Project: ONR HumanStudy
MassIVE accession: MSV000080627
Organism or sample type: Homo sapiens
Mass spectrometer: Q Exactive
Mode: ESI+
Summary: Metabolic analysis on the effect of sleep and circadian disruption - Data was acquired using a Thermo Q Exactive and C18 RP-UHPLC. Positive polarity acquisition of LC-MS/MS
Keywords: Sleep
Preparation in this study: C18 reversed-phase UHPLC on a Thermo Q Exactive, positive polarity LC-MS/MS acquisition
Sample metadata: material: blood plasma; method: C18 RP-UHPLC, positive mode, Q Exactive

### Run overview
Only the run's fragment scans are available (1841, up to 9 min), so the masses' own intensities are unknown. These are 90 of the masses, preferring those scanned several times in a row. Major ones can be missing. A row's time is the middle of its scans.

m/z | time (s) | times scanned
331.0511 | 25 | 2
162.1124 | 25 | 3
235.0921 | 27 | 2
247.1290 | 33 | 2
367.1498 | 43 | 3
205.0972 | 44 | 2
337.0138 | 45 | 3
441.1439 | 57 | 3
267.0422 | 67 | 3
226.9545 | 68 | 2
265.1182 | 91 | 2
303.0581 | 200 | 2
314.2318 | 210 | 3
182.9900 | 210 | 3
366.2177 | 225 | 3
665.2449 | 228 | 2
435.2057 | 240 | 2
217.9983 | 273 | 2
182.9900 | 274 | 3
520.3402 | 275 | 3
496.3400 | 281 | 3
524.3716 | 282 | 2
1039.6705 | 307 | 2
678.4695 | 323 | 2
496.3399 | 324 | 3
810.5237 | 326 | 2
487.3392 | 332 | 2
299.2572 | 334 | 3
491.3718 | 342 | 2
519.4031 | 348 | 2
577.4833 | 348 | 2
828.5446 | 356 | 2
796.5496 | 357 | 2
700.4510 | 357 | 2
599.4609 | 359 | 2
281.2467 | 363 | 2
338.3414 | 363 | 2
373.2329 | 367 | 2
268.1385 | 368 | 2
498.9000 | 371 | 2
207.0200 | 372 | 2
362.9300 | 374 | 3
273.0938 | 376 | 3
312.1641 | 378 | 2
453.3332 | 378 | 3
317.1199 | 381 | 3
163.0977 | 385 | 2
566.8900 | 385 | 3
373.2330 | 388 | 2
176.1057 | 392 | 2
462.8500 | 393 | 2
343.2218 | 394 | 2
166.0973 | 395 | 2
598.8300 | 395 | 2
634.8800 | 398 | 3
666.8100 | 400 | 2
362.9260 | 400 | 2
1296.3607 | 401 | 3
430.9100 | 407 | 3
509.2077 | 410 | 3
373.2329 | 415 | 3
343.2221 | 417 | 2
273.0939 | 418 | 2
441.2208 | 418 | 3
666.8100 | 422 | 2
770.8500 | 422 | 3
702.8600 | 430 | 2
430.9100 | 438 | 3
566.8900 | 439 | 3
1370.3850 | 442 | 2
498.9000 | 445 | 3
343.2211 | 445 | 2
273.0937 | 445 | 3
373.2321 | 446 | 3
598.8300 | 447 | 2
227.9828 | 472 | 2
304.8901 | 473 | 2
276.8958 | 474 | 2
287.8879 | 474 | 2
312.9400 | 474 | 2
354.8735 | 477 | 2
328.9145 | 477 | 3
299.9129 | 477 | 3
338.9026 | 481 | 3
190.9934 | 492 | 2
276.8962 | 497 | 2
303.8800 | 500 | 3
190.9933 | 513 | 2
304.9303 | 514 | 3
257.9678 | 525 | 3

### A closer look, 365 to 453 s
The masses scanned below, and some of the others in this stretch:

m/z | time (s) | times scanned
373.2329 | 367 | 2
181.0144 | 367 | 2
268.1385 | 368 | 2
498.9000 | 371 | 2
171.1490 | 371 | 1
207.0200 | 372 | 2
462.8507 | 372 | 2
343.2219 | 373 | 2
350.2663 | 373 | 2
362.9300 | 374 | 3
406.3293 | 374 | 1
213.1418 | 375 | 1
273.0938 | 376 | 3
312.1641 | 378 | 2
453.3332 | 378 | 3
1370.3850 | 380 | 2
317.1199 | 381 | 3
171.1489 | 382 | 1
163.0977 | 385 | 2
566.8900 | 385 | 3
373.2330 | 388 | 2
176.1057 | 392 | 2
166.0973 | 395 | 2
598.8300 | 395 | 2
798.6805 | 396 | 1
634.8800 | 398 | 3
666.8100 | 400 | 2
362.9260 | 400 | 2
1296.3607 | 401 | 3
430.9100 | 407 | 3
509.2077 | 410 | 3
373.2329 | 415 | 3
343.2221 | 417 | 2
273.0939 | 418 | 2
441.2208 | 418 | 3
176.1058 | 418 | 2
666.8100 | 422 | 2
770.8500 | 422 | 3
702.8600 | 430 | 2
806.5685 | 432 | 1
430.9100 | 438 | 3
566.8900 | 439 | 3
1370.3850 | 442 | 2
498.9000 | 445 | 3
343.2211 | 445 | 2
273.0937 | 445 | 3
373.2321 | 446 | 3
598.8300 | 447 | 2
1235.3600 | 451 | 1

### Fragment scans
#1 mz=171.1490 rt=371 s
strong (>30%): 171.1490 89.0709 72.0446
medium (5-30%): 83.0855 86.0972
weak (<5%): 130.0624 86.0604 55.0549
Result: C9H19N2O+; most likely C9H18N2O as [M+H]+. No structure assigned. Estimated probability 0.89.
Peak formulas, by exact mass: 171.1490 precursor | 89.0709 C3H9N2O+ (loss of C6H10) | 86.0972 C5H12N+ (loss of C4H7NO) | 86.0604 C4H8NO+ (loss of C5H11N) | 83.0855 C6H11+ (loss of C3H8N2O) | 72.0446 C3H6NO+ (loss of C6H13N) | 55.0549 C4H7+
Chance of each structure for C9H18N2O [M+H]+: 3-Cyclohexyl-1,1-dimethylurea, CN(C)C(=O)NC1CCCCC1 (0.28) | none of these (0.72)

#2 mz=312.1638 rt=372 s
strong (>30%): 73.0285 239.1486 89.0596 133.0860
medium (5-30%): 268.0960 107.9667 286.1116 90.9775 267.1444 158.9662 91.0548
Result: C12H26NO8+; most likely C12H22O8 as [M+NH4]+. No structure assigned. Estimated probability 0.82.
Peak formulas, by exact mass: 267.1444 C11H23O7+ (loss of CH3NO) | 239.1486 C10H23O6+ (loss of C2H3NO2) | 133.0860 C6H13O3+ | 91.0548 C7H7+ | 89.0596 C4H9O2+ | 73.0285 C3H5O2+
Chance of each structure for C12H22O8 [M+NH4]+: O=COCCOCCOCCOCCOCCOC=O (in silico) (0.16) | O=C(O)CCOCCOCCOCCOCCC(=O)O (0.05) | none of these (0.79)

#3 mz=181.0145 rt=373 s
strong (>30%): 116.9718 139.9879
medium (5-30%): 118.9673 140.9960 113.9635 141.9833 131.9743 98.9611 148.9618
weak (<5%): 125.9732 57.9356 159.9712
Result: Likely inorganic or metal-containing ion. Estimated probability 0.80.

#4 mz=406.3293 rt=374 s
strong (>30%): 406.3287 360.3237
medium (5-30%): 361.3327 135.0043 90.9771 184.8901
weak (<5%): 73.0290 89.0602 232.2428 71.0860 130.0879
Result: Ion formula probably C23H45NNaO3+. This ion alone may not settle the call. Estimated probability 0.76.
Peak formulas, by exact mass: 406.3287 precursor | 360.3237 C22H43NNaO+ (loss of CH2O2) | 73.0290 C3H5O2+ | 71.0860 C5H11+

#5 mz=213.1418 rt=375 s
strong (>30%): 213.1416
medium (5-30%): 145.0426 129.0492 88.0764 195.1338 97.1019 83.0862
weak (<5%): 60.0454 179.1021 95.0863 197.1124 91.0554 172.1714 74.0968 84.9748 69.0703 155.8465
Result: By mass alone: 97.1019 C7H13+, 95.0863 C7H11+, 83.0862 C6H11+, 74.0968 C4H12N+, 69.0703 C5H9+.

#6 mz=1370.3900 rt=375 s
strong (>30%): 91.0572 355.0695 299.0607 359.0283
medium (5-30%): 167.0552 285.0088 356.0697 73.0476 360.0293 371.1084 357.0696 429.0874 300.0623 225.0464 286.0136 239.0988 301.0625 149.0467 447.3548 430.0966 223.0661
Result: Likely siloxane background ion. Estimated probability 0.95.

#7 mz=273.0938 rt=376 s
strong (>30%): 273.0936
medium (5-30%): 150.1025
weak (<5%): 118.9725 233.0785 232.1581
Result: Ion formula probably C10H18NaO7+. This ion alone may not settle the call. Estimated probability 0.65.

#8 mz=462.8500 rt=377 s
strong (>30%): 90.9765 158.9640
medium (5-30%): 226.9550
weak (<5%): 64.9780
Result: Probably not a sample metabolite as such: salt cluster ion, C4H8O10Cl2Na6K+. Estimated probability 0.87.

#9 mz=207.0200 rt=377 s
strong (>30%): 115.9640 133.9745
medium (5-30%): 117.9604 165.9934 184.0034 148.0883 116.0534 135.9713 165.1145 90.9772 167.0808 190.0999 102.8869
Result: Likely inorganic or metal-containing ion. A better scan would help confirm this. Estimated probability 0.74.

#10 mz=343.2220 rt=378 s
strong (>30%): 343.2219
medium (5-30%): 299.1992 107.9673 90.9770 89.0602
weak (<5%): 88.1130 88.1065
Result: By mass alone: 89.0602 C4H9O2+, 88.1130 C5H14N+.

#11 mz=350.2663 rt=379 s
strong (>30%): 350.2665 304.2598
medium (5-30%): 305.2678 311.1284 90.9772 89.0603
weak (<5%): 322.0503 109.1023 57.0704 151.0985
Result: Ion formula probably C19H37NNaO3+. A better scan would help confirm this. Estimated probability 0.75.
Peak formulas, by exact mass: 350.2665 precursor | 304.2598 C18H35NNaO+ (loss of CH2O2) | 109.1023 C8H13+ | 57.0704 C4H9+

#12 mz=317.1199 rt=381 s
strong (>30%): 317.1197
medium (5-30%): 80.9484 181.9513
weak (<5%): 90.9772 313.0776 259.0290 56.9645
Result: Elutes with scan 2, and together they fit one molecule, C12H22O8, as [M+NH4]+ there and [M+Na]+ here. That would make the ion C12H22NaO8+.

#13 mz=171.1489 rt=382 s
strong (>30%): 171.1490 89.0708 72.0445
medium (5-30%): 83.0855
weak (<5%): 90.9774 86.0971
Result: C9H19N2O+; most likely C9H18N2O as [M+H]+. No structure assigned. Estimated probability 0.89.
Peak formulas, by exact mass: 171.1490 precursor | 89.0708 C3H9N2O+ (loss of C6H10) | 86.0971 C5H12N+ (loss of C4H7NO) | 83.0855 C6H11+ (loss of C3H8N2O) | 72.0445 C3H6NO+ (loss of C6H13N)
Chance of each structure for C9H18N2O [M+H]+: 3-Cyclohexyl-1,1-dimethylurea, CN(C)C(=O)NC1CCCCC1 (0.28) | none of these (0.72)

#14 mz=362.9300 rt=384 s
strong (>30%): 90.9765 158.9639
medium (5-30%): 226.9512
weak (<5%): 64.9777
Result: Likely salt cluster ion. Estimated probability 0.97.

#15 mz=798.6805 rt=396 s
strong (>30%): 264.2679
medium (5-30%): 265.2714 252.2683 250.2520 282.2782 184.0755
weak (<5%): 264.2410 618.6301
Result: [M+H]+ of HexCer 18:1;O2/23:0, C47H91NO8 (rule-based lipid annotation). Double-bond positions are not determined.
Peak formulas, by exact mass: 282.2782 C18H36NO+ | 264.2679 C18H34N+ | 252.2683 C17H34N+ | 250.2520 C17H32N+

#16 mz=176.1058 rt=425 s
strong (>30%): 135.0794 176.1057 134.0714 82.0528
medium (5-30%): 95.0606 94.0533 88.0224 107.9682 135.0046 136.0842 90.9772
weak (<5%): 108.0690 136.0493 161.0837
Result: The ion is C9H15NNaO+. This ion alone may not settle the call. Estimated probability 0.91.

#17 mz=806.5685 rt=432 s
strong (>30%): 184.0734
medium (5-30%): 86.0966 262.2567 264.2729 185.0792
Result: Level 3: PC 38:6 | C46H80NO8P | [M+H]+.
Peak formulas, by exact mass: 184.0734 C5H15NO4P+ | 86.0966 C5H12N+

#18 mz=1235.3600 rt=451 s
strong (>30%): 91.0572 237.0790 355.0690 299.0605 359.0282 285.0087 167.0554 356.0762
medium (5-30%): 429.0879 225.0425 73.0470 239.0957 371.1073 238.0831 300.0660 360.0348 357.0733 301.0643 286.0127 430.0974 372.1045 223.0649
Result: Likely siloxane background ion. Estimated probability 0.95.

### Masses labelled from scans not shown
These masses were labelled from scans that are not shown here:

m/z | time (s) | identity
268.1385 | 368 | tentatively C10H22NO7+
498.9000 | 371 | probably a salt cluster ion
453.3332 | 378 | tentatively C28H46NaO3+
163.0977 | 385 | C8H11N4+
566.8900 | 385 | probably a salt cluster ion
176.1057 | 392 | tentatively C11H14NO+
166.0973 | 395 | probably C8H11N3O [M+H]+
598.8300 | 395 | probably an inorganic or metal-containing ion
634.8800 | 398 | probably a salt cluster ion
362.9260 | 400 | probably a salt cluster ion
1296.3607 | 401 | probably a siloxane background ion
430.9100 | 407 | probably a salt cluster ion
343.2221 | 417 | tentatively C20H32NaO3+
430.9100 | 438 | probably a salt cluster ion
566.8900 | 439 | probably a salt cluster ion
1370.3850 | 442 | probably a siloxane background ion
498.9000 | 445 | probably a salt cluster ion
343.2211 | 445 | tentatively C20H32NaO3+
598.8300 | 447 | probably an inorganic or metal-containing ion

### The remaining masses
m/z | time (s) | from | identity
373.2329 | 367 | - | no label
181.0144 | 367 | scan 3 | probably an inorganic or metal-containing ion
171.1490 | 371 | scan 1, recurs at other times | probably C9H18N2O [M+H]+ (perhaps background, or a peak's tail)
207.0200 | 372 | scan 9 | probably an inorganic or metal-containing ion
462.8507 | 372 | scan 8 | probably a salt cluster ion
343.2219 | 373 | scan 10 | no label
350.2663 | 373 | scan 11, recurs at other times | tentatively C19H37NNaO3+ (perhaps background, or a peak's tail)
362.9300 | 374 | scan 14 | probably a salt cluster ion
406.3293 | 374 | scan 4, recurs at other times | tentatively C23H45NNaO3+ (perhaps background, or a peak's tail)
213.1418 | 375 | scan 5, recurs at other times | no label (perhaps background, or a peak's tail)
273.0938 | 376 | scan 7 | tentatively C10H18NaO7+
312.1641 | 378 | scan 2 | probably C12H22O8 [M+NH4]+
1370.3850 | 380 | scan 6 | probably a siloxane background ion
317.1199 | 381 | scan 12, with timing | probably [M+Na]+ of the molecule that gives 312.1641 (C12H22O8)
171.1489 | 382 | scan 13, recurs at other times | probably C9H18N2O [M+H]+ (perhaps background, or a peak's tail)
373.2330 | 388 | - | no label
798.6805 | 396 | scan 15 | HexCer 18:1;O2/23:0, C47H91NO8 [M+H]+
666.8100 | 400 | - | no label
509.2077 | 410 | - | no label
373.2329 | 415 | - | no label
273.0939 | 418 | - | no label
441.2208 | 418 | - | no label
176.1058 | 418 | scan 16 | probably C9H15NNaO+
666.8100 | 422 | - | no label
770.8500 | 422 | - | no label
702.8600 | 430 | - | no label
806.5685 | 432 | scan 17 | PC 38:6, C46H80NO8P [M+H]+
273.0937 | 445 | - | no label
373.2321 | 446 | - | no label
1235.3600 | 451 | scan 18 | probably a siloxane background ion

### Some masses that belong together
- At 378 s, 2 masses probably come from one molecule, C12H22O8: 312.1641 [M+NH4]+ and 317.1199 [M+Na]+.